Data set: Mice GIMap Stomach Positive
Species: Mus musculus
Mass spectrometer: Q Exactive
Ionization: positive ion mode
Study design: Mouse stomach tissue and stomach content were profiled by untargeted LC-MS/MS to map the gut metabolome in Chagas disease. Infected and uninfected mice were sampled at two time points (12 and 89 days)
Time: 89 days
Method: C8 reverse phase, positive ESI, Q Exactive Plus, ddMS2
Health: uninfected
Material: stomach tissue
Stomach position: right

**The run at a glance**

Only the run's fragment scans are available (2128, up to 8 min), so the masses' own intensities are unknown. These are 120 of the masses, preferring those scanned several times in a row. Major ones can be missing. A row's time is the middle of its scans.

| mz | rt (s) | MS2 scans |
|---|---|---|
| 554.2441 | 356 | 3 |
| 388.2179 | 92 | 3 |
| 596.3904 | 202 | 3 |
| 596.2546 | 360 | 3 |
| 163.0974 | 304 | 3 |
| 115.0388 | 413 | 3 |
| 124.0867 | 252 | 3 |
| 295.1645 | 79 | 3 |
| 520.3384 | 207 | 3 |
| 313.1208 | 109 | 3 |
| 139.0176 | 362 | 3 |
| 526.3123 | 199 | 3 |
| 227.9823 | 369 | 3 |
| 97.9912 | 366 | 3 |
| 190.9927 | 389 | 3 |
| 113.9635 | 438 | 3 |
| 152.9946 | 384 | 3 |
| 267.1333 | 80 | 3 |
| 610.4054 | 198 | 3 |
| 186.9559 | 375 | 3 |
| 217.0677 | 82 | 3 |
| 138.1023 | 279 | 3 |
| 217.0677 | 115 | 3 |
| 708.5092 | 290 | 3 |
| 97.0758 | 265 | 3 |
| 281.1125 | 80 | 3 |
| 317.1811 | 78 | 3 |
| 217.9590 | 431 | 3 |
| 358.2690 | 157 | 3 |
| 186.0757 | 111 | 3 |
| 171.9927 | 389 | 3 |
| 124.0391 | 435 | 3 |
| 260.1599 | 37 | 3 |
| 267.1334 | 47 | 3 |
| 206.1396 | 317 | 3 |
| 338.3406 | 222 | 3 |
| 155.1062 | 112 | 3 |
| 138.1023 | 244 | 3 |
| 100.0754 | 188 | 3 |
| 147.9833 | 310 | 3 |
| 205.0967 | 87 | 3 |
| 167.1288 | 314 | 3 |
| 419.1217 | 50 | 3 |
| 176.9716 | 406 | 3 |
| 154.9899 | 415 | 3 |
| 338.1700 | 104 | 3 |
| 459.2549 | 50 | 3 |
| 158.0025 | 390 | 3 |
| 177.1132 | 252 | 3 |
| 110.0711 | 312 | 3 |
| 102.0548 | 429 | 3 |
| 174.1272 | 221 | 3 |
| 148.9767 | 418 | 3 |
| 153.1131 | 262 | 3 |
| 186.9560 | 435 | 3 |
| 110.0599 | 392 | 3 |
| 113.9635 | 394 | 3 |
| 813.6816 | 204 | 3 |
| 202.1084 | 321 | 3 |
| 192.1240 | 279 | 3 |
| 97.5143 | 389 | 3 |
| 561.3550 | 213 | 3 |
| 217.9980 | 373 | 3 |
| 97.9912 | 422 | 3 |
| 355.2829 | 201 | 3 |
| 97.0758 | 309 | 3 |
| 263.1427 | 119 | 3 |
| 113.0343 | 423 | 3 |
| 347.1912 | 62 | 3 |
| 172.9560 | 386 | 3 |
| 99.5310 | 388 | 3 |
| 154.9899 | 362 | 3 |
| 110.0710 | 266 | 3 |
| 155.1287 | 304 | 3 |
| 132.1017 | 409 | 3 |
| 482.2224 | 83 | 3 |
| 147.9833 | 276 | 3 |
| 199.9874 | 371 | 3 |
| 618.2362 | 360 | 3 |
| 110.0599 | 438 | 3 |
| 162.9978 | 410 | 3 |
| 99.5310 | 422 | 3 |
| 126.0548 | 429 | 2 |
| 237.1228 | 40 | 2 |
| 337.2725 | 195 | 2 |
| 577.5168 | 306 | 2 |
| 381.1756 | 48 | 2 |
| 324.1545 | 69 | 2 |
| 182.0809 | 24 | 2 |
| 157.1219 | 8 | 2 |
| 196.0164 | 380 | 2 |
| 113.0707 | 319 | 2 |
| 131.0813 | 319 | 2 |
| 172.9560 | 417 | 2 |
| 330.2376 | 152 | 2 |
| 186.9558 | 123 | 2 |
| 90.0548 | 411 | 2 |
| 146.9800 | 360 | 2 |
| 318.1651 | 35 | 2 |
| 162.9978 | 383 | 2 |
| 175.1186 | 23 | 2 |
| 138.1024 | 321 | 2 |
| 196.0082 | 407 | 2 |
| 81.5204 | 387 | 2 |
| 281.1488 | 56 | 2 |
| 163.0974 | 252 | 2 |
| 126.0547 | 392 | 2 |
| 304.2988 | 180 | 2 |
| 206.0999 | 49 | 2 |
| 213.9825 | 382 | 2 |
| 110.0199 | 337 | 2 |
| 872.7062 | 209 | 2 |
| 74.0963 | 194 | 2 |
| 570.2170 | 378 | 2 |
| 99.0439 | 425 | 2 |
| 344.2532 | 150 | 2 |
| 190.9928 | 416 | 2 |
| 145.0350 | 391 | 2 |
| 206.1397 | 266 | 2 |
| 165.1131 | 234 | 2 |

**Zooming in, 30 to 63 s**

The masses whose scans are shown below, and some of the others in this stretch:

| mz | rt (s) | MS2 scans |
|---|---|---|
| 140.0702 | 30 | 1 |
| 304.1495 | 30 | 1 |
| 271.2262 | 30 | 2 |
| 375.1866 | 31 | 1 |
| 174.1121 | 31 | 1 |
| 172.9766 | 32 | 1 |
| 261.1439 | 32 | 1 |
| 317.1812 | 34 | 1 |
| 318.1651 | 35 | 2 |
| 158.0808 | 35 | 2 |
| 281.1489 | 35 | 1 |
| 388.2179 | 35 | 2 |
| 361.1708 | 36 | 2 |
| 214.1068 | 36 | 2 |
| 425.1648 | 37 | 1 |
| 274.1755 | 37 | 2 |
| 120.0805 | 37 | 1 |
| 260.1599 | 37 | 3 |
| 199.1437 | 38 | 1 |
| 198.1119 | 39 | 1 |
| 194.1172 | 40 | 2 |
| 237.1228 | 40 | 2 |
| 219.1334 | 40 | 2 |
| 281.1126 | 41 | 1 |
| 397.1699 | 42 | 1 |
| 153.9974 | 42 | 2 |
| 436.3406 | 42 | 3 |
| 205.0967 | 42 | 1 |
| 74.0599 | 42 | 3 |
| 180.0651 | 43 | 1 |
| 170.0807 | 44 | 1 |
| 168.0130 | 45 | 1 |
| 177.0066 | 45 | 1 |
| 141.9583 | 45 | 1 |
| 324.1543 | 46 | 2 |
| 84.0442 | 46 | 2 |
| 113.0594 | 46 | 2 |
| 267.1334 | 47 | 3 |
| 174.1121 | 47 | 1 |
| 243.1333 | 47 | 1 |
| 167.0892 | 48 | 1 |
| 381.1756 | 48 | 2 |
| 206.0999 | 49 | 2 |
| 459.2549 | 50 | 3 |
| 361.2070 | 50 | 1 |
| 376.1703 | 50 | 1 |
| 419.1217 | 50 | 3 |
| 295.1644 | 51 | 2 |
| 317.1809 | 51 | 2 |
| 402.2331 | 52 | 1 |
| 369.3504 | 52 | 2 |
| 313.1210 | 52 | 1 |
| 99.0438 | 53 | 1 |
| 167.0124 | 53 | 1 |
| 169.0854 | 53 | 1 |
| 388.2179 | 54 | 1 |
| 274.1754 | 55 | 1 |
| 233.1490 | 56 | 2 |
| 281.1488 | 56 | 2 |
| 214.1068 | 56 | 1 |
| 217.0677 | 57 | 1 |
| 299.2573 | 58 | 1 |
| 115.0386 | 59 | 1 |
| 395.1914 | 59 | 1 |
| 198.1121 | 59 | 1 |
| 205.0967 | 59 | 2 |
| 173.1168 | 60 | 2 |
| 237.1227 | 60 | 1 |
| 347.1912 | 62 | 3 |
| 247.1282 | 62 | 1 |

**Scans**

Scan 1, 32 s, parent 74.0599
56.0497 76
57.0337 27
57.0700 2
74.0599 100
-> C3H8NO+; most likely C3H7NO as [M+H]+. No structure assigned. Confidence 0.92.
Ranked candidates for C3H7NO [M+H]+:
- Aminoacetone, CC(=O)CN (32%)
- something else (68%)
Peaks:
- 56.0497: C3H6N+ loss of H2O
- 57.0337: C3H5O+ loss of NH3
- 74.0599: C3H8NO+ precursor

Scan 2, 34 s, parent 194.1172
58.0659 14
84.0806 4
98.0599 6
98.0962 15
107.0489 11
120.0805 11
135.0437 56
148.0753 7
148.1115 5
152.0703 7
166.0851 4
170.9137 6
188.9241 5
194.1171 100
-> The ion is C11H16NO2+. Confidence 1.00.
Peaks:
- 58.0659: C3H8N+
- 84.0806: C5H10N+
- 98.0599: C5H8NO+ loss of C6H8O
- 98.0962: C6H12N+ loss of C5H4O2
- 107.0489: C7H7O+ loss of C4H9NO
- 120.0805: C8H10N+ loss of C3H6O2
- 135.0437: C8H7O2+ loss of C3H9N
- 148.0753: C9H10NO+ loss of C2H6O
- 148.1115: C10H14N+ loss of CH2O2
- 152.0703: C8H10NO2+ loss of C3H6
- 166.0851: C9H12NO2+ loss of C2H4
- 194.1171: C11H16NO2+ precursor

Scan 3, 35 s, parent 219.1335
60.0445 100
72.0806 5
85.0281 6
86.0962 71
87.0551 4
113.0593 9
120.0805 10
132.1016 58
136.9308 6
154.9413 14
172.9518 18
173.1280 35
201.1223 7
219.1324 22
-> C9H19N2O4+; most likely C9H18N2O4 as [M+H]+. No structure assigned. Confidence 0.97. Class: Carboxylic acids and derivatives.
Peaks:
- 60.0445: C2H6NO+
- 72.0806: C4H10N+
- 85.0281: C4H5O2+
- 86.0962: C5H12N+
- 113.0593: C6H9O2+
- 120.0805: C8H10N+
- 132.1016: C6H14NO2+ loss of C3H5NO2
- 173.1280: C8H17N2O2+ loss of CH2O2
- 201.1223: C9H17N2O3+ loss of H2O
- 219.1324: C9H19N2O4+ precursor

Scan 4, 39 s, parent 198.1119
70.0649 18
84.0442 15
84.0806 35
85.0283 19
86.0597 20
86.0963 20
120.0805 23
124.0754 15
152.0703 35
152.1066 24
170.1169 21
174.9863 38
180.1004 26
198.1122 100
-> Ion formula probably C10H16NO3+. Confidence 0.65.
Peaks:
- 70.0649: C4H8N+
- 84.0442: C4H6NO+
- 84.0806: C5H10N+
- 85.0283: C4H5O2+
- 86.0597: C4H8NO+
- 86.0963: C5H12N+
- 120.0805: C8H10N+ loss of C2H6O3
- 124.0754: C7H10NO+ loss of C3H6O2
- 152.0703: C8H10NO2+ loss of C2H6O
- 152.1066: C9H14NO+ loss of CH2O2
- 170.1169: C9H16NO2+ loss of CO
- 198.1122: C10H16NO3+ precursor

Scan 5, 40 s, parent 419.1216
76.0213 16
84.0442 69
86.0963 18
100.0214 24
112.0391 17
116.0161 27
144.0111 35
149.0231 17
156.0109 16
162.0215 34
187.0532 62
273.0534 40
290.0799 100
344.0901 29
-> C15H23N4O8S+; most likely C15H22N4O8S as [M+H]+. No structure assigned. Confidence 0.87. Class: Carboxylic acids and derivatives.
Peaks:
- 76.0213: C2H6NS+
- 84.0442: C4H6NO+
- 86.0963: C5H12N+
- 100.0214: C4H6NS+
- 112.0391: C5H6NO2+
- 116.0161: C4H6NOS+
- 144.0111: C5H6NO2S+
- 149.0231: C8H5O3+
- 156.0109: C6H6NO2S+
- 162.0215: C5H8NO3S+
- 273.0534: C10H13N2O5S+
- 290.0799: C10H16N3O5S+
- 344.0901: C13H18N3O6S+ loss of C2H5NO2

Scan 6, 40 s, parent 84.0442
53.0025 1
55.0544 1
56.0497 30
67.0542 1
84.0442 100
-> The ion is C4H6NO+. May be an in-source fragment. Confidence 0.99.
Peaks:
- 56.0497: C3H6N+ loss of CO
- 84.0442: C4H6NO+ precursor

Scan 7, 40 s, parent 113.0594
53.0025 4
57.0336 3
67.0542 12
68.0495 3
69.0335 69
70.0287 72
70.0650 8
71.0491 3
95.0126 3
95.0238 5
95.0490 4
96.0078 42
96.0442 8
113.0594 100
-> Neutral losses: CH2O2 to 67.0542. Fragments with one fitting formula: 95.0490 C6H7O+, 70.0287 C3H4NO+, 69.0335 C4H5O+, 67.0542 C5H7+. Formula: undetermined. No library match.

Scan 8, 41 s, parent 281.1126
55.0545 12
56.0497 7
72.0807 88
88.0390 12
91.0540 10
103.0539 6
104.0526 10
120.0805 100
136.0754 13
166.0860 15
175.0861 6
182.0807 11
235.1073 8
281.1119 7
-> [M+H]+ of C13H16N2O5; probably Asp-Phe, NC(CC(=O)O)C(=O)NC(Cc1ccccc1)C(=O)O or a near isomer. Confidence 0.88. Class: Carboxylic acids and derivatives.
Peaks:
- 55.0545: C4H7+
- 56.0497: C3H6N+
- 72.0807: C4H10N+
- 88.0390: C3H6NO2+
- 91.0540: C7H7+
- 103.0539: C8H7+
- 120.0805: C8H10N+
- 136.0754: C8H10NO+
- 166.0860: C9H12NO2+
- 175.0861: C10H11N2O+
- 182.0807: C9H12NO3+ loss of C4H5NO2
- 235.1073: C12H15N2O3+ loss of CH2O2
- 281.1119: C13H17N2O5+ precursor

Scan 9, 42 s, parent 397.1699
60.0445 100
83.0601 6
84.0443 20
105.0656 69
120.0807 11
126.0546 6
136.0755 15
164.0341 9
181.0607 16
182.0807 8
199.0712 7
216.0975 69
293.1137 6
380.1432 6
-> [M+H]+ of C17H24N4O7; a weak lead is Ser-Gln-Tyr, NC(=O)CCC(NC(=O)C(N)CO)C(=O)NC(Cc1ccc(O)cc1)C(=O)O or something close to it. Confidence 0.61. Class: Polypeptides.
Peaks:
- 60.0445: C2H6NO+
- 83.0601: C4H7N2+
- 84.0443: C4H6NO+
- 105.0656: C3H9N2O2+
- 120.0807: C8H10N+
- 126.0546: C6H8NO2+
- 136.0755: C8H10NO+
- 164.0341: C8H6NO3+
- 181.0607: C8H9N2O3+
- 182.0807: C9H12NO3+
- 199.0712: C8H11N2O4+
- 216.0975: C8H14N3O4+
- 380.1432: C17H22N3O7+ loss of NH3

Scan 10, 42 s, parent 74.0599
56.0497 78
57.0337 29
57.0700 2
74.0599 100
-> The ion is C3H8NO+. May be an in-source fragment. Confidence 1.00.
Peaks:
- 56.0497: C3H6N+ loss of H2O
- 57.0337: C3H5O+ loss of NH3
- 74.0599: C3H8NO+ precursor

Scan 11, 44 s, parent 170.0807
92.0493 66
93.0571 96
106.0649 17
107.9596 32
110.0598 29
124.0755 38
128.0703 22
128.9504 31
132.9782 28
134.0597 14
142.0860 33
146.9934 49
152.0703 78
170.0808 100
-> The ion is C8H12NO3+. Confidence 0.93.
Peaks:
- 92.0493: C6H6N+ loss of C2H6O3
- 93.0571: C6H7N+•
- 106.0649: C7H8N+ loss of CH2O2 + H2O
- 110.0598: C6H8NO+ loss of C2H4O2
- 124.0755: C7H10NO+ loss of CH2O2
- 128.0703: C6H10NO2+ loss of C2H2O
- 134.0597: C8H8NO+ loss of 2 H2O
- 142.0860: C7H12NO2+ loss of CO
- 152.0703: C8H10NO2+ loss of H2O
- 170.0808: C8H12NO3+ precursor

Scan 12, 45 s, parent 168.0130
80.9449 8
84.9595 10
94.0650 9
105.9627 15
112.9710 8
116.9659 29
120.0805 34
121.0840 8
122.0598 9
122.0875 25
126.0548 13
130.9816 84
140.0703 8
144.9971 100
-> Formula: undetermined. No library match.

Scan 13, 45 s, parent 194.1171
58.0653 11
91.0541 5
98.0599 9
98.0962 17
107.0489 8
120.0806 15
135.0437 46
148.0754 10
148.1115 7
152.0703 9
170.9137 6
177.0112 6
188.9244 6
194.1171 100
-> The ion is C11H16NO2+. A better scan would help confirm this. Confidence 0.98.
Ranked candidates for C11H17NO3 [M+H-H2O]+:
- isoproterenol, CC(C)NCC(O)c1ccc(O)c(O)c1 (18%)
- OCc1ccc(CNCC2(O)CCC2)o1 (3%)
- something else (79%)
Peaks:
- 58.0653: C3H8N+
- 91.0541: C7H7+
- 98.0599: C5H8NO+ loss of C6H8O
- 98.0962: C6H12N+ loss of C5H4O2
- 107.0489: C7H7O+ loss of C4H9NO
- 120.0806: C8H10N+ loss of C3H6O2
- 135.0437: C8H7O2+ loss of C3H9N
- 148.0754: C9H10NO+ loss of C2H6O
- 148.1115: C10H14N+ loss of CH2O2
- 152.0703: C8H10NO2+ loss of C3H6
- 194.1171: C11H16NO2+ precursor

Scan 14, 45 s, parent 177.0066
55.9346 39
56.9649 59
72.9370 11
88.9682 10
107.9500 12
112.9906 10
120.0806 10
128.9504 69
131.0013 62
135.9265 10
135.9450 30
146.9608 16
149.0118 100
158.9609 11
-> Likely inorganic or metal-containing ion. Confidence 0.80.

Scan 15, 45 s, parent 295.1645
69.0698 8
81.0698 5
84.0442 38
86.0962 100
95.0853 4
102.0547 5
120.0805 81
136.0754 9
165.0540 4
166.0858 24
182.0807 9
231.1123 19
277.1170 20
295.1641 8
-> C15H23N2O4+; most likely C15H22N2O4 as [M+H]+. No structure assigned. Confidence 0.96. Class: Carboxylic acids and derivatives.
Ranked candidates for C15H22N2O4 [M+H]+:
- H-Leu-Tyr-OH, CC(C)CC(N)C(=O)NC(Cc1ccc(O)cc1)C(=O)O (19%)
- Ile-Tyr, CCC(C)C(N)C(=O)NC(Cc1ccc(O)cc1)C(=O)O (6%)
- something else (75%)
Peaks:
- 69.0698: C5H9+
- 81.0698: C6H9+
- 84.0442: C4H6NO+
- 86.0962: C5H12N+
- 95.0853: C7H11+
- 102.0547: C4H8NO2+
- 120.0805: C8H10N+
- 136.0754: C8H10NO+
- 165.0540: C9H9O3+
- 166.0858: C9H12NO2+
- 182.0807: C9H12NO3+
- 231.1123: C13H15N2O2+
- 295.1641: C15H23N2O4+ precursor

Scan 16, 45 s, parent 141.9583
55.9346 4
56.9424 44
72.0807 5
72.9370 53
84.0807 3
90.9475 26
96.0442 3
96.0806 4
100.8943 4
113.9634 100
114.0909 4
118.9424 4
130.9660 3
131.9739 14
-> Likely inorganic or metal-containing ion. Confidence 0.80.

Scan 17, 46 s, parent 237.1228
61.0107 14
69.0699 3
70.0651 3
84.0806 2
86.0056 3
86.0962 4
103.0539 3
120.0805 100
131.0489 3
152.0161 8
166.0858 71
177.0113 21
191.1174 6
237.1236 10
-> C12H17N2O3+; most likely C12H16N2O3 as [M+H]+. No structure assigned. Confidence 0.96. Class: Carboxylic acids and derivatives.
Ranked candidates for C12H16N2O3 [M+H]+:
- Ala-phe, CC(N)C(=O)NC(Cc1ccccc1)C(=O)O (30%)
- something else (70%)
Peaks:
- 120.0805: C8H10N+
- 166.0858: C9H12NO2+ loss of C3H5NO
- 191.1174: C11H15N2O+ loss of CH2O2
- 237.1236: C12H17N2O3+ precursor

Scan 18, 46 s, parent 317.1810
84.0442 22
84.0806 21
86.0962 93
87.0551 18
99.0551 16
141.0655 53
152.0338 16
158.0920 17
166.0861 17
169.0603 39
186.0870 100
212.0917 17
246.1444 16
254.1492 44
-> C13H25N4O5+; most likely C13H24N4O5 as [M+H]+. No structure assigned. Confidence 0.97. Class: Polypeptides.
Ranked candidates for C13H24N4O5 [M+H]+:
- Ala-Asn-Leu, CC(C)CC(NC(=O)C(CC(N)=O)NC(=O)C(C)N)C(=O)O (14%)
- Ala-Asn-Ile, CCC(C)C(NC(=O)C(CC(N)=O)NC(=O)C(C)N)C(=O)O (7%)
- something else (79%)
Peaks:
- 84.0442: C4H6NO+
- 84.0806: C5H10N+
- 86.0962: C5H12N+
- 87.0551: C3H7N2O+
- 99.0551: C4H7N2O+
- 141.0655: C6H9N2O2+
- 152.0338: C7H6NO3+
- 158.0920: C6H12N3O2+
- 166.0861: C9H12NO2+
- 169.0603: C7H9N2O3+
- 186.0870: C7H12N3O3+
- 212.0917: C10H14NO4+
- 246.1444: C10H20N3O4+ loss of C3H5NO
- 254.1492: C12H20N3O3+ loss of CH5NO2

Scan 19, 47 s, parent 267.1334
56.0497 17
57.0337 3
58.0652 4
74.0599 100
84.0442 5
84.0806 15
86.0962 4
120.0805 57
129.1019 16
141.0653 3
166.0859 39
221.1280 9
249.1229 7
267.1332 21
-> Tentative: H-Thr-Phe-OH (C13H18N2O4, [M+H]+), CC(O)C(N)C(=O)NC(Cc1ccccc1)C(=O)O, or a close isomer. Class: Organic acids and derivatives / Carboxylic acids and derivatives.
Peaks:
- 56.0497: C3H6N+
- 57.0337: C3H5O+
- 58.0652: C3H8N+
- 74.0599: C3H8NO+
- 84.0442: C4H6NO+
- 84.0806: C5H10N+
- 86.0962: C5H12N+
- 120.0805: C8H10N+
- 166.0859: C9H12NO2+
- 221.1280: C12H17N2O2+ loss of CH2O2
- 249.1229: C13H17N2O3+ loss of H2O
- 267.1332: C13H19N2O4+ precursor

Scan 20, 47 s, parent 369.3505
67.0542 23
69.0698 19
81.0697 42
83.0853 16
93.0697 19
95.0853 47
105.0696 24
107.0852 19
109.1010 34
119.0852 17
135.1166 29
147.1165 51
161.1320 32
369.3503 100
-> The ion is best explained as C27H45+.
Peaks:
- 67.0542: C5H7+
- 69.0698: C5H9+
- 81.0697: C6H9+
- 83.0853: C6H11+
- 93.0697: C7H9+
- 95.0853: C7H11+
- 105.0696: C8H9+
- 107.0852: C8H11+
- 109.1010: C8H13+
- 119.0852: C9H11+
- 135.1166: C10H15+
- 147.1165: C11H15+
- 161.1320: C12H17+
- 369.3503: C27H45+ precursor

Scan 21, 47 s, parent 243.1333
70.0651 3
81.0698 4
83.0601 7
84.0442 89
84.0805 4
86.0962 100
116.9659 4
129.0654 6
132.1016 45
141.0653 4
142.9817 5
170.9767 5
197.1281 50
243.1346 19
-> The ion is C11H19N2O4+. Confidence 1.00. Class: Carboxylic acids and derivatives.
Peaks:
- 83.0601: C4H7N2+
- 84.0442: C4H6NO+
- 84.0805: C5H10N+
- 86.0962: C5H12N+
- 129.0654: C5H9N2O2+
- 132.1016: C6H14NO2+
- 197.1281: C10H17N2O2+ loss of CH2O2
- 243.1346: C11H19N2O4+ precursor

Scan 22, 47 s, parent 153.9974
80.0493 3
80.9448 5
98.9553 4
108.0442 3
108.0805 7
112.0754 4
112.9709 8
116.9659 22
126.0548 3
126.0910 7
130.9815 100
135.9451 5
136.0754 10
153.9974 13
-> Likely inorganic or metal-containing ion. Confidence 0.80.

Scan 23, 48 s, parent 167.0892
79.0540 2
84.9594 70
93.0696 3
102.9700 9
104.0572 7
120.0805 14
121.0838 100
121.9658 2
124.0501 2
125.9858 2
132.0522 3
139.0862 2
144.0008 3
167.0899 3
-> Ion formula probably C9H12NO2+. The selected precursor is its M+1 isotope peak.

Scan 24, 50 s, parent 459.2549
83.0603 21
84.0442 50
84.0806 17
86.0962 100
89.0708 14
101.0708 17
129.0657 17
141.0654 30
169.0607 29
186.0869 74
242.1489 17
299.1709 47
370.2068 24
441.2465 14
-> C19H35N6O7+; most likely C19H34N6O7 as [M+H]+. No structure assigned. Confidence 0.95. Class: Polypeptides.
Ranked candidates for C19H34N6O7 [M+H]+:
- CC(C)CC(NC(=O)C(CC(N)=O)NC(=O)C(C)N)C(=O)NC(C)C(=O)NC(C)C(=O)O (in silico) (16%)
- something else (84%)
Peaks:
- 83.0603: C4H7N2+
- 84.0442: C4H6NO+
- 84.0806: C5H10N+
- 86.0962: C5H12N+
- 89.0708: C3H9N2O+
- 101.0708: C4H9N2O+
- 129.0657: C5H9N2O2+
- 141.0654: C6H9N2O2+
- 169.0607: C7H9N2O3+
- 186.0869: C7H12N3O3+
- 242.1489: C11H20N3O3+
- 299.1709: C13H23N4O4+
- 370.2068: C16H28N5O5+ loss of C3H7NO2

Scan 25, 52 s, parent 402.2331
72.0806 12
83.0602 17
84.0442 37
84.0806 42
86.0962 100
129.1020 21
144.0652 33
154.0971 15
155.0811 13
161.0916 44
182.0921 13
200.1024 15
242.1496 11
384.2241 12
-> C17H32N5O6+; most likely C17H31N5O6 as [M+H]+. No structure assigned. Confidence 0.98. Class: Polypeptides.
Ranked candidates for C17H31N5O6 [M+H]+:
- CCC(C)C(NC(=O)C(C)NC(=O)C(N)CCC(N)=O)C(=O)NC(C)C(=O)O (in silico) (19%)
- something else (81%)
Peaks:
- 72.0806: C4H10N+
- 83.0602: C4H7N2+
- 84.0442: C4H6NO+
- 84.0806: C5H10N+
- 86.0962: C5H12N+
- 129.1020: C6H13N2O+
- 144.0652: C6H10NO3+
- 154.0971: C7H12N3O+
- 155.0811: C7H11N2O2+
- 161.0916: C6H13N2O3+
- 182.0921: C8H12N3O2+
- 200.1024: C8H14N3O3+
- 242.1496: C11H20N3O3+
- 384.2241: C17H30N5O5+ loss of H2O

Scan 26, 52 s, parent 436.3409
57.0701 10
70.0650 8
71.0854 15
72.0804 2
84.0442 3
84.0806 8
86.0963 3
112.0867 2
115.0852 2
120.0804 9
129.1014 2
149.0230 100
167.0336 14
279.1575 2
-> C26H46NO4+; most likely C26H42O4 as [M+NH4]+. No structure assigned. Confidence 0.99. Class: Benzene and substituted derivatives.
Peaks:
- 57.0701: C4H9+
- 71.0854: C5H11+
- 149.0230: C8H5O3+
- 167.0336: C8H7O4+

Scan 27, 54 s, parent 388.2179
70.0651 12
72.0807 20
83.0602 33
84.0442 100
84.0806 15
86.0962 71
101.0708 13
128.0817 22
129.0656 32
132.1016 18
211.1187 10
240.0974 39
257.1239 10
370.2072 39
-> C16H30N5O6+; most likely C16H29N5O6 as [M+H]+. No structure assigned. Confidence 0.99. Class: Polypeptides.
Ranked candidates for C16H29N5O6 [M+H]+:
- Gln-Gln-Leu, CC(C)CC(NC(=O)C(CCC(N)=O)NC(=O)C(N)CCC(N)=O)C(=O)O (43%)
- Gln-Gln-Ile, CCC(C)C(NC(=O)C(CCC(N)=O)NC(=O)C(N)CCC(N)=O)C(=O)O (10%)
- something else (47%)
Peaks:
- 70.0651: C4H8N+
- 72.0807: C4H10N+
- 83.0602: C4H7N2+
- 84.0442: C4H6NO+
- 84.0806: C5H10N+
- 86.0962: C5H12N+
- 101.0708: C4H9N2O+
- 128.0817: C5H10N3O+
- 129.0656: C5H9N2O2+
- 132.1016: C6H14NO2+
- 211.1187: C9H15N4O2+
- 240.0974: C10H14N3O4+
- 257.1239: C10H17N4O4+
- 370.2072: C16H28N5O5+ loss of H2O

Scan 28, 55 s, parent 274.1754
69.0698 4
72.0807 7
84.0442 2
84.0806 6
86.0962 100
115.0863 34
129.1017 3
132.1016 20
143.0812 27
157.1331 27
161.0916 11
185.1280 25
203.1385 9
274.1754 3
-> C12H24N3O4+; most likely C12H23N3O4 as [M+H]+. No structure assigned. Confidence 0.95.
Ranked candidates for C12H23N3O4 [M+H]+:
- Ala-Ala-Leu, CC(C)CC(NC(=O)C(C)NC(=O)C(C)N)C(=O)O (19%)
- Ala-Ala-Ile, CCC(C)C(NC(=O)C(C)NC(=O)C(C)N)C(=O)O (14%)
- something else (67%)
Peaks:
- 69.0698: C5H9+
- 72.0807: C4H10N+
- 84.0806: C5H10N+
- 86.0962: C5H12N+
- 115.0863: C5H11N2O+
- 132.1016: C6H14NO2+
- 143.0812: C6H11N2O2+
- 157.1331: C8H17N2O+
- 161.0916: C6H13N2O3+
- 185.1280: C9H17N2O2+ loss of C3H7NO2
- 203.1385: C9H19N2O3+ loss of C3H5NO
- 274.1754: C12H24N3O4+ precursor

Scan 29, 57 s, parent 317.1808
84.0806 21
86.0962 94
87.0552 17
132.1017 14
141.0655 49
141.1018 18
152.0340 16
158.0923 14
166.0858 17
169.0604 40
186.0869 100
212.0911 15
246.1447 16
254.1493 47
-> C13H25N4O5+; most likely C13H24N4O5 as [M+H]+. No structure assigned. Confidence 0.98. Class: Polypeptides.
Ranked candidates for C13H24N4O5 [M+H]+:
- Ala-Asn-Leu, CC(C)CC(NC(=O)C(CC(N)=O)NC(=O)C(C)N)C(=O)O (14%)
- Ala-Asn-Ile, CCC(C)C(NC(=O)C(CC(N)=O)NC(=O)C(C)N)C(=O)O (7%)
- something else (79%)
Peaks:
- 84.0806: C5H10N+
- 86.0962: C5H12N+
- 87.0552: C3H7N2O+
- 132.1017: C6H14NO2+
- 141.0655: C6H9N2O2+
- 141.1018: C7H13N2O+
- 152.0340: C7H6NO3+
- 158.0923: C6H12N3O2+
- 166.0858: C9H12NO2+
- 169.0604: C7H9N2O3+
- 186.0869: C7H12N3O3+
- 212.0911: C10H14NO4+
- 246.1447: C10H20N3O4+ loss of C3H5NO
- 254.1493: C12H20N3O3+ loss of CH5NO2

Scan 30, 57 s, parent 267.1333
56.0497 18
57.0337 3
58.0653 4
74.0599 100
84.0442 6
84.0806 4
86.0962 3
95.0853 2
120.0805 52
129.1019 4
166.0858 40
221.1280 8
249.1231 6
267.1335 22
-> H-Thr-Phe-OH, C13H18N2O4, [M+H]+, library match (level 2). SMILES CC(O)C(N)C(=O)NC(Cc1ccccc1)C(=O)O. Belongs to Organic acids and derivatives / Carboxylic acids and derivatives.
Peaks:
- 56.0497: C3H6N+
- 57.0337: C3H5O+
- 58.0653: C3H8N+
- 74.0599: C3H8NO+
- 84.0442: C4H6NO+
- 84.0806: C5H10N+
- 86.0962: C5H12N+
- 120.0805: C8H10N+ phenylalanine immonium
- 166.0858: C9H12NO2+
- 221.1280: C12H17N2O2+ loss of CH2O2
- 249.1231: C13H17N2O3+ loss of H2O
- 267.1335: C13H19N2O4+ precursor

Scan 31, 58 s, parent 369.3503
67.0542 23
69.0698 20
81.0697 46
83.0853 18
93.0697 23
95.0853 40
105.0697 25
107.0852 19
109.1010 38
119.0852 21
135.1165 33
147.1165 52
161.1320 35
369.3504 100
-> Formula only (level 4): ion C27H45+; adduct uncertain.
Peaks:
- 67.0542: C5H7+
- 69.0698: C5H9+
- 81.0697: C6H9+
- 83.0853: C6H11+
- 93.0697: C7H9+
- 95.0853: C7H11+
- 105.0697: C8H9+
- 107.0852: C8H11+
- 109.1010: C8H13+
- 119.0852: C9H11+
- 135.1165: C10H15+
- 147.1165: C11H15+
- 161.1320: C12H17+
- 369.3504: C27H45+ precursor

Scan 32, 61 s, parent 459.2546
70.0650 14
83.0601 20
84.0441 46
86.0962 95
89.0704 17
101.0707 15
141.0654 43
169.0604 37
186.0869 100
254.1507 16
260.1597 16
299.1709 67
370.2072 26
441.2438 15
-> C19H35N6O7+; most likely C19H34N6O7 as [M+H]+. No structure assigned. Confidence 0.92.
Peaks:
- 70.0650: C4H8N+
- 83.0601: C4H7N2+
- 84.0441: C4H6NO+
- 86.0962: C5H12N+
- 89.0704: C3H9N2O+
- 101.0707: C4H9N2O+
- 141.0654: C6H9N2O2+
- 169.0604: C7H9N2O3+
- 186.0869: C7H12N3O3+
- 254.1507: C14H22O4+•
- 260.1597: C11H22N3O4+
- 299.1709: C13H23N4O4+
- 370.2072: C16H28N5O5+ loss of C3H7NO2
- 441.2438: C19H33N6O6+ loss of H2O

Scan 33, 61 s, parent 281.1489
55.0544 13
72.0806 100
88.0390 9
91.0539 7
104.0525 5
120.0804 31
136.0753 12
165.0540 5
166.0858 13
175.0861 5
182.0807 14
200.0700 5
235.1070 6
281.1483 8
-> Tentative: Val-Tyr (C14H20N2O4, [M+H]+), CC(C)C(N)C(=O)NC(Cc1ccc(O)cc1)C(=O)O, or a close isomer. Compound class: Organic acids and derivatives > Carboxylic acids and derivatives.
Peaks:
- 55.0544: C4H7+
- 72.0806: C4H10N+
- 91.0539: C7H7+
- 136.0753: C8H10NO+
- 165.0540: C9H9O3+
- 182.0807: C9H12NO3+ loss of C5H9NO
- 281.1483: C14H21N2O4+ precursor

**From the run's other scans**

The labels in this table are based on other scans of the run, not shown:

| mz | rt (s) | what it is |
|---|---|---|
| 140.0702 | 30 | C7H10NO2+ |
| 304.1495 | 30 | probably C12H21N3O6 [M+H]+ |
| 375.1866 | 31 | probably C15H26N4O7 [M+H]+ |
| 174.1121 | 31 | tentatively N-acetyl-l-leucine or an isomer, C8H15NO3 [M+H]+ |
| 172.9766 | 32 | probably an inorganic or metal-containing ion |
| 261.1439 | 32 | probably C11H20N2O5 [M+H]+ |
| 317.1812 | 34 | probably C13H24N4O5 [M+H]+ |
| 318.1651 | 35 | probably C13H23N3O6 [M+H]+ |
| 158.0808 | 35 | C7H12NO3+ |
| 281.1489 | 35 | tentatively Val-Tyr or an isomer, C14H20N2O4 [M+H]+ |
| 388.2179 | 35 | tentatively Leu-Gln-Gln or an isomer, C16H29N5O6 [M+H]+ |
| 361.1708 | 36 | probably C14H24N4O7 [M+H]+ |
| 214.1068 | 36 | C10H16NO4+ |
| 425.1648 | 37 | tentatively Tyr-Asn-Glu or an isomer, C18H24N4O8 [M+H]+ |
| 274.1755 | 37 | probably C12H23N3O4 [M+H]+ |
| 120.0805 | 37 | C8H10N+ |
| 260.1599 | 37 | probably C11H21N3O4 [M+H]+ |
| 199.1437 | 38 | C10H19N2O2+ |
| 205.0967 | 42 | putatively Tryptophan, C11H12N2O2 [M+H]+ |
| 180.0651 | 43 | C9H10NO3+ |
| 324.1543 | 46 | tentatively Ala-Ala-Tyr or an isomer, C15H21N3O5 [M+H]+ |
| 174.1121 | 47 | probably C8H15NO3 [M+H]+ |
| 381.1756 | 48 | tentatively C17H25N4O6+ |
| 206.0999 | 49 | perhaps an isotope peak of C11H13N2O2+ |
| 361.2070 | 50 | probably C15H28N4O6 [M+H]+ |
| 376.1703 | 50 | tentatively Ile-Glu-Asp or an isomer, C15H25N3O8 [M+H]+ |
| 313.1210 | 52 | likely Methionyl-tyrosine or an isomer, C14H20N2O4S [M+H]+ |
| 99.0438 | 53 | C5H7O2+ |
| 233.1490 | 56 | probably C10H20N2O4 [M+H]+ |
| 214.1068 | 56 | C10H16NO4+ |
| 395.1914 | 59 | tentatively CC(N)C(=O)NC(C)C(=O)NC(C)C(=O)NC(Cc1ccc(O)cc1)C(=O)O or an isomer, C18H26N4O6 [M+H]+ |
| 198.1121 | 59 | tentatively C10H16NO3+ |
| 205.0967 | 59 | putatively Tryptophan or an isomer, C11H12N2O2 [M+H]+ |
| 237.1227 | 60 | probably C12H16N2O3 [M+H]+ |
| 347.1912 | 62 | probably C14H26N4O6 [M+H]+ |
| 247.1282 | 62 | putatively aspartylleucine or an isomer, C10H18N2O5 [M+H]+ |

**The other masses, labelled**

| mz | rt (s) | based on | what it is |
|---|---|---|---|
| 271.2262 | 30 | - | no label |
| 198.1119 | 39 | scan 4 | tentatively C10H16NO3+ |
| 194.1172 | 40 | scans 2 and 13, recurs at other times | C11H16NO2+ (perhaps background, or a peak's tail) |
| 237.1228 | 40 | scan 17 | probably C12H16N2O3 [M+H]+ |
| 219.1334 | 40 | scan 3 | probably C9H18N2O4 [M+H]+ |
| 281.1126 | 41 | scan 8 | likely Asp-Phe or an isomer, C13H16N2O5 [M+H]+ |
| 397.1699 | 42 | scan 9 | tentatively Ser-Gln-Tyr or an isomer, C17H24N4O7 [M+H]+ |
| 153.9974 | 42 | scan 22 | probably an inorganic or metal-containing ion |
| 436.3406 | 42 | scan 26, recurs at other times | probably C26H42O4 [M+NH4]+ (perhaps background, or a peak's tail) |
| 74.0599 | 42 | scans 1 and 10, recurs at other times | probably C3H7NO [M+H]+ (perhaps background, or a peak's tail) |
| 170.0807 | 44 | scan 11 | C8H12NO3+ |
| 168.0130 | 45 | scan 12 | no label |
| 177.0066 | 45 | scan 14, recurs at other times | probably an inorganic or metal-containing ion (perhaps background, or a peak's tail) |
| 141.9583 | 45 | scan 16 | probably an inorganic or metal-containing ion |
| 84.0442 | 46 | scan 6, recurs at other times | C4H6NO+ (perhaps background, or a peak's tail) |
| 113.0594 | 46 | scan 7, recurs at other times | no label (perhaps background, or a peak's tail) |
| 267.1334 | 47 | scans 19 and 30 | putatively H-Thr-Phe-OH, C13H18N2O4 [M+H]+ |
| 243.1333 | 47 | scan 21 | C11H19N2O4+ |
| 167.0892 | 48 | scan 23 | perhaps an isotope peak of C9H12NO2+ |
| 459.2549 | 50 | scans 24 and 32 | probably C19H34N6O7 [M+H]+ |
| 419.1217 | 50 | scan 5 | probably C15H22N4O8S [M+H]+ |
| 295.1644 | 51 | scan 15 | probably C15H22N2O4 [M+H]+ |
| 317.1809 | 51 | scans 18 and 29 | probably C13H24N4O5 [M+H]+ |
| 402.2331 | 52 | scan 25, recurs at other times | probably C17H31N5O6 [M+H]+ (perhaps background, or a peak's tail) |
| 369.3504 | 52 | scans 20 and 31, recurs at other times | C27H45+ (perhaps background, or a peak's tail) |
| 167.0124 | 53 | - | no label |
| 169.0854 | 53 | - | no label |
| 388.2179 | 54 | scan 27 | probably C16H29N5O6 [M+H]+ |
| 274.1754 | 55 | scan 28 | probably C12H23N3O4 [M+H]+ |
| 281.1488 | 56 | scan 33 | tentatively Val-Tyr or an isomer, C14H20N2O4 [M+H]+ |
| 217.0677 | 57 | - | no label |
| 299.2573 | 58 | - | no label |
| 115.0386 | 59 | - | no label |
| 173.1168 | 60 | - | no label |